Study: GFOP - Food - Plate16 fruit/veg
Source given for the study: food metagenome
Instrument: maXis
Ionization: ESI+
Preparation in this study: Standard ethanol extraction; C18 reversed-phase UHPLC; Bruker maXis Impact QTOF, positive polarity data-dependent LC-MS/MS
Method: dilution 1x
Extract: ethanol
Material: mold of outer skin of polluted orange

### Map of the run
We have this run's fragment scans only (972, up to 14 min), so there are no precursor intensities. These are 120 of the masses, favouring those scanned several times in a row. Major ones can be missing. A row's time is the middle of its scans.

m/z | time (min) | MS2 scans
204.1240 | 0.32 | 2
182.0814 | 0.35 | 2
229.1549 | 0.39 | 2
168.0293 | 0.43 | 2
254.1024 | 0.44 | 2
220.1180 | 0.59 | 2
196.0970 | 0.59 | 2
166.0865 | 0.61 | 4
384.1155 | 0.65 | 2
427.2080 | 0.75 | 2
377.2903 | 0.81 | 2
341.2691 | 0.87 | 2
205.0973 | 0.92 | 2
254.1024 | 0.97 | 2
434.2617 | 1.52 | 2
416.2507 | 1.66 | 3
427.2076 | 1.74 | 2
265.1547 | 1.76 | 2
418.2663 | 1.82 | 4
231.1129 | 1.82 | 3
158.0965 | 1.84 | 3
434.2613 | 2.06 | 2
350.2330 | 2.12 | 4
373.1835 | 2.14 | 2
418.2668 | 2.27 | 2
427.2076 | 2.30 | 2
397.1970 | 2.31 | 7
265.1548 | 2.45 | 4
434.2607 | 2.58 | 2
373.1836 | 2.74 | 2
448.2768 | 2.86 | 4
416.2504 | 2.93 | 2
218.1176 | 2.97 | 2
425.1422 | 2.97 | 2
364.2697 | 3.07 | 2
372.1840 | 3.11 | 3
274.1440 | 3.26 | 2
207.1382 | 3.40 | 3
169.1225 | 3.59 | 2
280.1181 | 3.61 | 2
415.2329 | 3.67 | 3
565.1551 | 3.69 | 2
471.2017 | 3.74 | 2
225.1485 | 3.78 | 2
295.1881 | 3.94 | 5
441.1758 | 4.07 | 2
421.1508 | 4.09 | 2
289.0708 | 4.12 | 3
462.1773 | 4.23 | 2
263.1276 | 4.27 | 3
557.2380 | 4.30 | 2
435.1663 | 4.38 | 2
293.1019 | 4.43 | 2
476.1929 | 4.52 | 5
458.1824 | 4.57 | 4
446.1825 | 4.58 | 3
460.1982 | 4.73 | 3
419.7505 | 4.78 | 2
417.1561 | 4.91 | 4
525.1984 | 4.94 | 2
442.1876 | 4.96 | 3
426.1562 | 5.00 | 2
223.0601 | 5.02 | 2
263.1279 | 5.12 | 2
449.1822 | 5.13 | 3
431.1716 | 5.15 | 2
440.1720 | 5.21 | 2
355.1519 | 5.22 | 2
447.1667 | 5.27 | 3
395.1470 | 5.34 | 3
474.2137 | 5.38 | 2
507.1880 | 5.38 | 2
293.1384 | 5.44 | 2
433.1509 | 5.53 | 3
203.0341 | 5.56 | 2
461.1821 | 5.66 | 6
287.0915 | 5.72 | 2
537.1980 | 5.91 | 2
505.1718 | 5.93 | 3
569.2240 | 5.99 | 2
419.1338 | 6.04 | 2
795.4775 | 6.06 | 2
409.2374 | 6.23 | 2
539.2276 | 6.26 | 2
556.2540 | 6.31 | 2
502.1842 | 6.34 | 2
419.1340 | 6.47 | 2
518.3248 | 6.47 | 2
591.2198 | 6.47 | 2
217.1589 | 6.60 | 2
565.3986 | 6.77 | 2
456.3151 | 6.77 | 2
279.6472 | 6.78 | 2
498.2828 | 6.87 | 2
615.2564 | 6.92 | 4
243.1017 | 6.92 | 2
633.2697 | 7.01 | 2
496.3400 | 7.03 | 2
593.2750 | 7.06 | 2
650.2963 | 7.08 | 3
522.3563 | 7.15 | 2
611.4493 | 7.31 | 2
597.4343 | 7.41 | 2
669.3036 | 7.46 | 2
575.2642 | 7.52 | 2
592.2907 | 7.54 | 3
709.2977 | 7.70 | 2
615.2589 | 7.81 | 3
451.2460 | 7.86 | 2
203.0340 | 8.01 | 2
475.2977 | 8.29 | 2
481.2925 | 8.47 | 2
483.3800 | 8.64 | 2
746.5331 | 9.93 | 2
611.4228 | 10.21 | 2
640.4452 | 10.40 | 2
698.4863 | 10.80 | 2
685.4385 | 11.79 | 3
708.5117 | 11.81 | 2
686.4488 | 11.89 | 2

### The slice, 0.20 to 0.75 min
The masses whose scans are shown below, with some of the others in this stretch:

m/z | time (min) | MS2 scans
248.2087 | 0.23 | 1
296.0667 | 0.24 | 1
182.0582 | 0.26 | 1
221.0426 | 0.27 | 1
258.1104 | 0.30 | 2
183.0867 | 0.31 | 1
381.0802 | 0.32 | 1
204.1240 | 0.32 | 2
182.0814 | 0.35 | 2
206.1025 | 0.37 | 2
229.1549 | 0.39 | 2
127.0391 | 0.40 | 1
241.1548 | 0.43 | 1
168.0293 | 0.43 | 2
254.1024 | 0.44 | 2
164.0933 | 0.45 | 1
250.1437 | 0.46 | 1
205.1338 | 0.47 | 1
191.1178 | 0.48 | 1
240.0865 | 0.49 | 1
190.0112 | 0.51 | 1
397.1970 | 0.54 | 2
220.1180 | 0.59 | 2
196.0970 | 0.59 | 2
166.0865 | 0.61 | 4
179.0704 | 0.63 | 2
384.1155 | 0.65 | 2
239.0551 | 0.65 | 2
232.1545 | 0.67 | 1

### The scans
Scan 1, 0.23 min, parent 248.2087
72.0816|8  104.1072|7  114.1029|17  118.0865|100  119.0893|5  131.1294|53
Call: Small ions: 131.1294 C5H15N4+, 114.1029 C5H12N3+. No formula scored well. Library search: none.

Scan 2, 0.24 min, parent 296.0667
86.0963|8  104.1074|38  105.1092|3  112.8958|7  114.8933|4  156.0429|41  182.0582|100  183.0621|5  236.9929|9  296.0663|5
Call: Best ion formula, uncertain: C8H20KNO6P+. Another ion of the same compound would help confirm this. Estimated probability 0.60.
Annotated peaks:
  86.0963 = C5H12N+
  104.1074 = C5H14NO+
  236.9929 = C5H11KO6P+ (loss of C3H9N)
  296.0663 = C8H20KNO6P+ precursor

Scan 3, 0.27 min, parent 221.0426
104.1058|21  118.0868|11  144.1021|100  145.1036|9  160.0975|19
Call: Best ion formula, uncertain: C6H14KO6+. Another ion of the same compound would help confirm this. Much of the strong signal is not assigned to this ion.

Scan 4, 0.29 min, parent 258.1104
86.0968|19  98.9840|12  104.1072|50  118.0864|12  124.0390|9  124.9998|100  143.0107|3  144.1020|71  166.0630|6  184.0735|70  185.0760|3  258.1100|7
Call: Tentative: Glycero-3-phosphocholine (C8H20NO6P, [M+H]+), C[N+](C)(C)CCOP(=O)([O-])OCC(O)CO, or a close isomer. Class: Glycerophospholipids.
Annotated peaks:
  86.0968 = C5H12N+
  98.9840 = H4O4P+
  104.1072 = C5H14NO+
  124.9998 = C2H6O4P+
  166.0630 = C5H13NO3P+ (loss of C3H8O3)
  184.0735 = C5H15NO4P+ (loss of C3H6O2)
  258.1100 = C8H21NO6P+ precursor

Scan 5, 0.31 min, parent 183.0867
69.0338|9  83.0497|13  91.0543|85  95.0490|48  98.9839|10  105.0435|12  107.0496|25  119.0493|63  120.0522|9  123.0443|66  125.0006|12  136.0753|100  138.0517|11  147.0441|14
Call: The ion is C6H15O6+. Much of the strong signal is not assigned to this ion.

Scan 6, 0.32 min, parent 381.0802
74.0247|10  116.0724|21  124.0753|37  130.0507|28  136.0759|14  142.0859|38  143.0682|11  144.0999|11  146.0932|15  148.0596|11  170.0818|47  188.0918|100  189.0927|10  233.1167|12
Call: Small ions: 142.0859 C7H12NO2+, 136.0759 C8H10NO+, 124.0753 C7H10NO+. No formula scored well. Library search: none.

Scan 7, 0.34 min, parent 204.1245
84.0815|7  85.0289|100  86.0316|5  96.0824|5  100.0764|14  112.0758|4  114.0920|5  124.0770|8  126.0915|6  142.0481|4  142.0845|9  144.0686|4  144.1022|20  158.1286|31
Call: Mass differences fit C2H4O2 to 144.1022. Small ions: 144.1022 C7H14NO2+, 126.0915 C7H12NO+, 85.0289 C4H5O2+. No formula scored well. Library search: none.

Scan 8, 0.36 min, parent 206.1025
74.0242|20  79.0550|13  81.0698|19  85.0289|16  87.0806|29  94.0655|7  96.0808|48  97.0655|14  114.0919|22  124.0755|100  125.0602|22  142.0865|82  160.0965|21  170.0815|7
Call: Ion C8H16NO5+, likely [M+H]+ of C8H15NO5; structure open. Estimated probability 0.98. Class: Carboxylic acids and derivatives.
Possible structures for C8H15NO5 [M+H]+ (probability):
  0.18 2-amino-3-hydroxyoctanedioic acid, NC(C(=O)O)C(O)CCCCC(=O)O
  0.10 2-amino-4-(3-hydroxypropyl)pentanedioic acid, NC(CC(CCCO)C(=O)O)C(=O)O
  0.72 not listed
Annotated peaks:
  74.0242 = C2H4NO2+
  79.0550 = C6H7+
  81.0698 = C6H9+
  85.0289 = C4H5O2+
  87.0806 = C5H11O+
  94.0655 = C6H8N+
  96.0808 = C6H10N+
  97.0655 = C6H9O+
  114.0919 = C6H12NO+ (loss of C2H4O4)
  124.0755 = C7H10NO+
  125.0602 = C7H9O2+
  142.0865 = C7H12NO2+ (loss of CH2O2 + H2O)
  160.0965 = C7H14NO3+ (loss of CH2O2)
  170.0815 = C8H12NO3+ (loss of 2 H2O)

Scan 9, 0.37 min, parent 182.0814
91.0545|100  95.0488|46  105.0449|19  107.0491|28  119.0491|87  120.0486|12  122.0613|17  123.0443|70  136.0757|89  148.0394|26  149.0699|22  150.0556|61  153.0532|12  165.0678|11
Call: The ion is C9H12NO3+. Estimated probability 1.00. Class: Carboxylic acids and derivatives.
Annotated peaks:
  91.0545 = C7H7+ (loss of C2H5NO3)
  95.0488 = C6H7O+ (loss of C3H5NO2)
  107.0491 = C7H7O+ (loss of C2H5NO2)
  119.0491 = C8H7O+ (loss of CH5NO2)
  123.0443 = C7H7O2+ (loss of C2H5NO)
  136.0757 = C8H10NO+ (loss of CH2O2)
  148.0394 = C8H6NO2+
  150.0556 = C8H8NO2+ (loss of CH4O)

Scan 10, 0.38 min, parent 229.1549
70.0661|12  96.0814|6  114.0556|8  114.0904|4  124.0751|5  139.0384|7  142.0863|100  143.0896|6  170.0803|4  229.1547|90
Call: Tentatively Tmap, CC(C(=O)N1CCCC1C(=O)[O-])[N+](C)(C)C (C11H21N2O3, [M]+). Estimated probability 0.68.
Possible structures (probability):
  0.68 Tmap, CC(C(=O)N1CCCC1C(=O)[O-])[N+](C)(C)C as [M]+
  0.03 C[N+](C)(C)CCC(=O)N1CCCC1C(=O)O as [M]+ (in silico)
  0.29 not listed
Annotated peaks:
  70.0661 = C4H8N+
  96.0814 = C6H10N+
  114.0556 = C5H8NO2+
  124.0751 = C7H10NO+
  142.0863 = C7H12NO2+ (loss of C4H9NO)
  229.1547 = C11H21N2O3+ precursor

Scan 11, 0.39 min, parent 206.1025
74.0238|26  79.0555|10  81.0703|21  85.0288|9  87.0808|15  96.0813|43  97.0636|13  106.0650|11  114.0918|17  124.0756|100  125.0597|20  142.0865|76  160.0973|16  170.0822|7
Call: Ion C8H16NO5+, likely [M+H]+ of C8H15NO5; structure open. Estimated probability 0.98.
Possible structures for C8H15NO5 [M+H]+ (probability):
  0.18 2-amino-3-hydroxyoctanedioic acid, NC(C(=O)O)C(O)CCCCC(=O)O
  0.10 2-amino-4-(3-hydroxypropyl)pentanedioic acid, NC(CC(CCCO)C(=O)O)C(=O)O
  0.72 not listed
Annotated peaks:
  74.0238 = C2H4NO2+
  81.0703 = C6H9+
  85.0288 = C4H5O2+
  87.0808 = C5H11O+
  96.0813 = C6H10N+
  106.0650 = C7H8N+
  114.0918 = C6H12NO+ (loss of C2H4O4)
  124.0756 = C7H10NO+
  125.0597 = C7H9O2+
  142.0865 = C7H12NO2+ (loss of CH2O2 + H2O)
  160.0973 = C7H14NO3+ (loss of CH2O2)

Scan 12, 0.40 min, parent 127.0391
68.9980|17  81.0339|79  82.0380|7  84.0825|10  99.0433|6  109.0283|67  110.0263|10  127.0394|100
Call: Mass differences fit H2O to 109.0283, CH2O2 to 81.0339. Small ions: 109.0283 C6H5O2+, 81.0339 C5H5O+. No formula scored well. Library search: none.

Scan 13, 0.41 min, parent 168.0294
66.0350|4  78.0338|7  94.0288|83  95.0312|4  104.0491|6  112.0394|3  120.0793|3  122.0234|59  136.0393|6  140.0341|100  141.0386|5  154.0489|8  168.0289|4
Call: Neutral formula C7H5NO4 ([M+H]+); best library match 2,6-Pyridinedicarboxylic acid, SMILES O=C(O)c1cccc(C(=O)O)n1.
Annotated peaks:
  78.0338 = C5H4N+ (loss of C2H2O4)
  94.0288 = C5H4NO+ (loss of C2H2O3)
  112.0394 = C5H6NO2+ (loss of C2O2)
  122.0234 = C6H4NO2+ (loss of CH2O2)
  140.0341 = C6H6NO3+ (loss of CO)
  168.0289 = C7H6NO4+ precursor

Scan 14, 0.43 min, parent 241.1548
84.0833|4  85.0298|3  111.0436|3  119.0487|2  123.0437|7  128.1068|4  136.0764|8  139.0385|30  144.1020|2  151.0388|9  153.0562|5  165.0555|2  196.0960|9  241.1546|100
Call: The ion is C12H21N2O3+. Estimated probability 0.91.
Annotated peaks:
  111.0436 = C6H7O2+
  119.0487 = C8H7O+
  123.0437 = C7H7O2+
  128.1068 = C7H14NO+
  136.0764 = C8H10NO+
  139.0385 = C7H7O3+
  144.1020 = C7H14NO2+ (loss of C5H7NO)
  196.0960 = C10H14NO3+ (loss of C2H7N)
  241.1546 = C12H21N2O3+ precursor

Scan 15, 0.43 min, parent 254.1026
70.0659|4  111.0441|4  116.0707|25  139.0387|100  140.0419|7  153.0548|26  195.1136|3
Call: Ion C12H16NO5+, likely [M+H]+ of C12H15NO5; structure open. Estimated probability 0.94. Class: Carboxylic acids and derivatives.
Annotated peaks:
  111.0441 = C6H7O2+
  116.0707 = C5H10NO2+
  139.0387 = C7H7O3+
  153.0548 = C8H9O3+

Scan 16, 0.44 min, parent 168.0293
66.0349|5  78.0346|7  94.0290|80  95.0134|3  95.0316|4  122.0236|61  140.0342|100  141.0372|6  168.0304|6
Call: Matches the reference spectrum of 2,6-Pyridinedicarboxylic acid. Formula C7H5NO4, ion [M+H]+, structure O=C(O)c1cccc(C(=O)O)n1. Class: Pyridines and derivatives.
Annotated peaks:
  78.0346 = C5H4N+ (loss of C2H2O4)
  94.0290 = C5H4NO+ (loss of C2H2O3)
  122.0236 = C6H4NO2+ (loss of CH2O2)
  140.0342 = C6H6NO3+ (loss of CO)
  168.0304 = C7H6NO4+ precursor

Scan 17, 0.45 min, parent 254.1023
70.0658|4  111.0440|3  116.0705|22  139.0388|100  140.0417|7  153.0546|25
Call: Ion C12H16NO5+, likely [M+H]+ of C12H15NO5; structure open. Estimated probability 0.94. Class: Carboxylic acids and derivatives.
Annotated peaks:
  116.0705 = C5H10NO2+
  139.0388 = C7H7O3+
  153.0546 = C8H9O3+

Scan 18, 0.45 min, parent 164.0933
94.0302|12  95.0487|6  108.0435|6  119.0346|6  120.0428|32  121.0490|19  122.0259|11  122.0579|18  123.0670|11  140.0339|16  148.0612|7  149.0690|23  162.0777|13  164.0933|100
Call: The ion is C7H10N5+. Estimated probability 1.00. Class: Imidazopyrimidines.
Annotated peaks:
  95.0487 = C4H5N3+•
  108.0435 = C4H4N4+•
  119.0346 = C5H3N4+ (loss of C2H7N)
  120.0428 = C5H4N4+•
  122.0579 = C5H6N4+•
  123.0670 = C5H7N4+ (loss of C2H3N)
  148.0612 = C6H6N5+ (loss of CH4)
  149.0690 = C6H7N5+•
  164.0933 = C7H10N5+ precursor

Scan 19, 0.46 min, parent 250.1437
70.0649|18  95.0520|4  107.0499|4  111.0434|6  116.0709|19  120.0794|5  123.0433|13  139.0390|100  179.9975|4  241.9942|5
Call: The ion is C14H20NO3+. Estimated probability 0.96.
Annotated peaks:
  70.0649 = C4H8N+
  111.0434 = C6H7O2+
  116.0709 = C5H10NO2+
  123.0433 = C7H7O2+
  139.0390 = C7H7O3+

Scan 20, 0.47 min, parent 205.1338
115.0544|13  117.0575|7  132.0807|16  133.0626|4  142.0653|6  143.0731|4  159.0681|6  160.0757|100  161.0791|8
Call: Ion C12H17N2O+, likely [M+H]+ of C12H16N2O; structure open. Estimated probability 1.00. Class: Indoles and derivatives.
Possible structures for C12H16N2O [M+H]+ (probability):
  0.18 Psilocin, CN(C)CCc1c[nH]c2cccc(O)c12
  0.08 Bufotenine, CN(C)CCc1c[nH]c2ccc(O)cc12
  0.74 not listed
Annotated peaks:
  115.0544 = C9H7+ (loss of C3H10N2O)
  132.0807 = C9H10N+ (loss of C3H7NO)
  142.0653 = C10H8N+
  160.0757 = C10H10NO+ (loss of C2H7N)

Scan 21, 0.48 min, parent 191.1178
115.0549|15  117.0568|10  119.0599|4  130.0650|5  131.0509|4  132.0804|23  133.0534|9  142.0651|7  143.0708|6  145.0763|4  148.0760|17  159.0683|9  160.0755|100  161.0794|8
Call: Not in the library, but it fragments like N-Acetylserotonin (CC(=O)NCCc1c[nH]c2ccc(O)cc12) offset by -27.9949 = -CO. So [M+H]+ of C11H14N2O. The link is tentative.
Annotated peaks:
  115.0549 = C9H7+ (loss of C2H8N2O)
  130.0650 = C9H8N+ (loss of C2H7NO)
  132.0804 = C9H10N+ (loss of C2H5NO)
  142.0651 = C10H8N+
  160.0755 = C10H10NO+ (loss of CH5N)

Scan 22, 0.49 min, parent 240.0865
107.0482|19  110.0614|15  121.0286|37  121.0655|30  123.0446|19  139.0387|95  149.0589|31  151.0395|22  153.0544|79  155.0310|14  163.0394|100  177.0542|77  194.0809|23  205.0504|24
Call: The ion is C11H14NO5+. Estimated probability 0.99.
Annotated peaks:
  107.0482 = C7H7O+
  121.0286 = C7H5O2+
  121.0655 = C8H9O+
  123.0446 = C7H7O2+
  139.0387 = C7H7O3+
  149.0589 = C9H9O2+ (loss of C2H5NO3)
  151.0395 = C8H7O3+ (loss of C3H7NO2)
  153.0544 = C8H9O3+ (loss of C3H5NO2)
  163.0394 = C9H7O3+ (loss of C2H7NO2)
  177.0542 = C10H9O3+ (loss of CH5NO2)
  194.0809 = C10H12NO3+ (loss of CH2O2)
  205.0504 = C11H9O4+ (loss of H2O + NH3)

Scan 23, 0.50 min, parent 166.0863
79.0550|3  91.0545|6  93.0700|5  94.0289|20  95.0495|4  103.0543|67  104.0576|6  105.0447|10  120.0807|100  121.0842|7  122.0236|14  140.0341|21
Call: [M+H]+ of C9H11NO2. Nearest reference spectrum Phenylalanine, NC(Cc1ccccc1)C(=O)O; the fit is partial, so an isomer is as likely.
Annotated peaks:
  79.0550 = C6H7+ (loss of C3H5NO2)
  91.0545 = C7H7+ (loss of C2H5NO2)
  93.0700 = C7H9+ (loss of C2H3NO2)
  95.0495 = C6H7O+ (loss of C3H5NO)
  103.0543 = C8H7+ (loss of CH5NO2)
  120.0807 = C8H10N+ (loss of CH2O2)

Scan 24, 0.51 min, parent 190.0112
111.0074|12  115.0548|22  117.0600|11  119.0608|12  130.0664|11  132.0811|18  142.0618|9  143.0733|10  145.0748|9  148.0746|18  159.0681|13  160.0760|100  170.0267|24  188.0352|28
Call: Appears at about the same time as scan 13, and the two masses fit one molecule, C7H5NO4, as [M+H]+ there and [M+Na]+ here. Without that clue: Small ions: 111.0074 C5H3O3+. No formula scored well. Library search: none.

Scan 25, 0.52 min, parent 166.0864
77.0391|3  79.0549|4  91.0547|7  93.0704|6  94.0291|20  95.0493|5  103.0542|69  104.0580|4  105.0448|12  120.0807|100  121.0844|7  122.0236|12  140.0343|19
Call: C9H11NO2, [M+H]+: Phenylalanine or an isomer (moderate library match). NC(Cc1ccccc1)C(=O)O. Class: Carboxylic acids and derivatives.
Annotated peaks:
  79.0549 = C6H7+ (loss of C3H5NO2)
  91.0547 = C7H7+ (loss of C2H5NO2)
  93.0704 = C7H9+ (loss of C2H3NO2)
  95.0493 = C6H7O+ (loss of C3H5NO)
  103.0542 = C8H7+ (loss of CH5NO2)
  120.0807 = C8H10N+ (loss of CH2O2)

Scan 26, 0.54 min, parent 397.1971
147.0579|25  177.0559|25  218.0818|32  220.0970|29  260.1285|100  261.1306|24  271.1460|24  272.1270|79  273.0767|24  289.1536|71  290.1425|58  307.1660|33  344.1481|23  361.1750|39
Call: Best ion formula, uncertain: C19H29N2O7+.

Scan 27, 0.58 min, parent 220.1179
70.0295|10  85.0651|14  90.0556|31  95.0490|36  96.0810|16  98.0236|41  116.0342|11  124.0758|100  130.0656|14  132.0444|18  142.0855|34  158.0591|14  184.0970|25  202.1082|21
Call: C9H17NO5, [M+H]+: pantothenic acid or an isomer (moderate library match). CC(C)(CO)C(O)C(=O)NCCC(=O)O.
Annotated peaks:
  70.0295 = C3H4NO+
  85.0651 = C5H9O+
  90.0556 = C3H8NO2+
  95.0490 = C6H7O+
  96.0810 = C6H10N+
  98.0236 = C4H4NO2+
  116.0342 = C4H6NO3+
  124.0758 = C7H10NO+
  142.0855 = C7H12NO2+ (loss of C2H6O3)
  184.0970 = C9H14NO3+ (loss of 2 H2O)
  202.1082 = C9H16NO4+ (loss of H2O)

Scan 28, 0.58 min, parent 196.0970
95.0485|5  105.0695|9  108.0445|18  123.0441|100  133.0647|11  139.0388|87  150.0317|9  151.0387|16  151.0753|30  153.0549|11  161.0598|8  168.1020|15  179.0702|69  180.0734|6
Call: Ion C10H14NO3+, likely [M+H]+ of C10H13NO3; structure open. Estimated probability 0.76.
Possible structures for C10H13NO3 [M+H]+ (probability):
  0.09 2-[(2R)-pyrrolidin-2-yl]benzene-1,3,5-triol, Oc1cc(O)c(C2CCCN2)c(O)c1
  0.03 2-[(1-aminocyclopropyl)methyl]benzene-1,3,5-triol, NC1(Cc2c(O)cc(O)cc2O)CC1
  0.03 2-pyrrolidin-3-ylbenzene-1,3,5-triol, Oc1cc(O)c(C2CCNC2)c(O)c1
  0.85 not listed
Annotated peaks:
  95.0485 = C6H7O+
  105.0695 = C8H9+ (loss of C2H5NO3)
  108.0445 = C6H6NO+ (loss of C4H8O2)
  123.0441 = C7H7O2+ (loss of C3H7NO)
  133.0647 = C9H9O+ (loss of CH5NO2)
  139.0388 = C7H7O3+ (loss of C3H7N)
  151.0387 = C8H7O3+ (loss of C2H7N)
  151.0753 = C9H11O2+ (loss of CH3NO)
  153.0549 = C8H9O3+ (loss of C2H5N)
  161.0598 = C10H9O2+ (loss of H2O + NH3)
  168.1020 = C9H14NO2+ (loss of CO)
  179.0702 = C10H11O3+ (loss of NH3)

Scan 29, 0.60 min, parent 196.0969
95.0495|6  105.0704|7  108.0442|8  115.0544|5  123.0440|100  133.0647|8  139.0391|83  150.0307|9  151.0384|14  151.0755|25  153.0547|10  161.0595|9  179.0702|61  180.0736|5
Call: The ion is C10H14NO3+. Estimated probability 0.99.
Annotated peaks:
  95.0495 = C6H7O+
  105.0704 = C8H9+ (loss of C2H5NO3)
  108.0442 = C6H6NO+ (loss of C4H8O2)
  115.0544 = C9H7+
  123.0440 = C7H7O2+ (loss of C3H7NO)
  133.0647 = C9H9O+ (loss of CH5NO2)
  139.0391 = C7H7O3+ (loss of C3H7N)
  151.0384 = C8H7O3+ (loss of C2H7N)
  151.0755 = C9H11O2+ (loss of CH3NO)
  153.0547 = C8H9O3+ (loss of C2H5N)
  161.0595 = C10H9O2+ (loss of H2O + NH3)
  179.0702 = C10H11O3+ (loss of NH3)

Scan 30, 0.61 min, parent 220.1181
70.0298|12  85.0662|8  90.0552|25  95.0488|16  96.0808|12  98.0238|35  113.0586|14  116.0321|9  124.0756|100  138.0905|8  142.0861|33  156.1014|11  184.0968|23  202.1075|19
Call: [M+H]+ of C9H17NO5. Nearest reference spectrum pantothenic acid, CC(C)(CO)C(O)C(=O)NCCC(=O)O; the fit is partial, so an isomer is as likely. (Organic oxygen compounds / Organooxygen compounds).
Annotated peaks:
  90.0552 = C3H8NO2+
  95.0488 = C6H7O+
  96.0808 = C6H10N+
  98.0238 = C4H4NO2+
  124.0756 = C7H10NO+
  142.0861 = C7H12NO2+ (loss of C2H6O3)
  156.1014 = C8H14NO2+ (loss of CH2O2 + H2O)
  184.0968 = C9H14NO3+ (loss of 2 H2O)
  202.1075 = C9H16NO4+ (loss of H2O)

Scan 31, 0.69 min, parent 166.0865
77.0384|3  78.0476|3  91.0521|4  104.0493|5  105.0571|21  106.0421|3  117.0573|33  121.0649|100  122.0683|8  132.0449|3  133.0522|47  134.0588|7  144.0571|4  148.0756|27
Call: Ion C9H12NO2+, likely [M+H]+ of C9H11NO2; structure open. Estimated probability 0.99.
Possible structures for C9H11NO2 [M+H]+ (probability):
  0.43 2-amino-1-(4-methoxyphenyl)ethanone, COc1ccc(C(=O)CN)cc1
  0.06 2-amino-1-(3-methoxyphenyl)ethanone, COc1cccc(C(=O)CN)c1
  0.51 not listed
Annotated peaks:
  104.0493 = C7H6N+ (loss of C2H6O2)
  105.0571 = C7H7N+•
  117.0573 = C8H7N+•
  121.0649 = C8H9O+ (loss of CH3NO)
  133.0522 = C8H7NO+•
  148.0756 = C9H10NO+ (loss of H2O)

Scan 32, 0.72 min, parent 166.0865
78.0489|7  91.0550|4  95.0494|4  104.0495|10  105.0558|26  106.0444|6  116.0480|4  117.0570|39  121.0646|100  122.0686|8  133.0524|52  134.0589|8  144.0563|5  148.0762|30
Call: Ion C9H12NO2+, likely [M+H]+ of C9H11NO2; structure open. Estimated probability 0.99.
Possible structures for C9H11NO2 [M+H]+ (probability):
  0.43 2-amino-1-(4-methoxyphenyl)ethanone, COc1ccc(C(=O)CN)cc1
  0.06 2-amino-1-(3-methoxyphenyl)ethanone, COc1cccc(C(=O)CN)c1
  0.51 not listed
Annotated peaks:
  95.0494 = C6H7O+ (loss of C3H5NO)
  104.0495 = C7H6N+ (loss of C2H6O2)
  117.0570 = C8H7N+•
  121.0646 = C8H9O+ (loss of CH3NO)
  133.0524 = C8H7NO+•
  148.0762 = C9H10NO+ (loss of H2O)

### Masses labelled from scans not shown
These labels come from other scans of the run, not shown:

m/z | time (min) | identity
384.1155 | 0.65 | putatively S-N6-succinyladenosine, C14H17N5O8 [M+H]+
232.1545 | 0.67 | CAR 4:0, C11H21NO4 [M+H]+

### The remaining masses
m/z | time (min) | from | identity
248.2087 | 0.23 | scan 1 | unassigned
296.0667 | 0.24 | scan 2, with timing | probably [M+K]+ of the molecule that gives 258.1104 (tentatively Glycero-3-phosphocholine or an isomer)
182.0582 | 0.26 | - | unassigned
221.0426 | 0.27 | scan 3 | tentatively C6H14KO6+ (the spectrum may be mixed)
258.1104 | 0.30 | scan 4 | tentatively Glycero-3-phosphocholine or an isomer, C8H20NO6P [M+H]+
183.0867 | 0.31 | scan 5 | probably C6H15O6+ (the spectrum may be mixed)
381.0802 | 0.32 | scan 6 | unassigned
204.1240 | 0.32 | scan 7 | unassigned
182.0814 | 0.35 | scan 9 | C9H12NO3+
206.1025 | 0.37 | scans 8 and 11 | probably C8H15NO5 [M+H]+
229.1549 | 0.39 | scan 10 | tentatively Tmap, C11H21N2O3 [M]+
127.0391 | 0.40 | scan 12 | unassigned
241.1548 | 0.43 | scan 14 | C12H21N2O3+
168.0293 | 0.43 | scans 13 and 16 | putatively 2,6-Pyridinedicarboxylic acid, C7H5NO4 [M+H]+
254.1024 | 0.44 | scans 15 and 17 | probably C12H15NO5 [M+H]+
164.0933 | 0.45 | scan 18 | C7H10N5+
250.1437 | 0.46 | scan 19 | C14H20NO3+
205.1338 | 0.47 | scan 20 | probably C12H16N2O [M+H]+
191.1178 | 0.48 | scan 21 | probably C11H14N2O [M+H]+
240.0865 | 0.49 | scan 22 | C11H14NO5+
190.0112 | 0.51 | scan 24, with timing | probably [M+Na]+ of the molecule that gives 168.0293 (putatively 2,6-Pyridinedicarboxylic acid)
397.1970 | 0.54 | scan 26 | tentatively C19H29N2O7+
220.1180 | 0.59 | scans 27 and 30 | tentatively pantothenic acid or an isomer, C9H17NO5 [M+H]+
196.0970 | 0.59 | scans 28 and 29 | probably C10H13NO3 [M+H]+
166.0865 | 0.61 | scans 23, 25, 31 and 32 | tentatively Phenylalanine or an isomer, C9H11NO2 [M+H]+
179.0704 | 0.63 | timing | probably [M+H-NH3]+ of the molecule that gives 196.0970 (C10H13NO3)
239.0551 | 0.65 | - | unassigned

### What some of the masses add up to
- At 0.30 min, 2 masses probably come from one molecule, tentatively Glycero-3-phosphocholine or an isomer (C8H20NO6P): 258.1104 [M+H]+ and 296.0667 [M+K]+.
- At 0.43 min, 2 masses probably come from one molecule, putatively 2,6-Pyridinedicarboxylic acid (C7H5NO4): 168.0293 [M+H]+ and 190.0112 [M+Na]+.
- At 0.59 min, 2 masses probably come from one molecule, C10H13NO3: 196.0970 [M+H]+ and 179.0704 [M+H-NH3]+.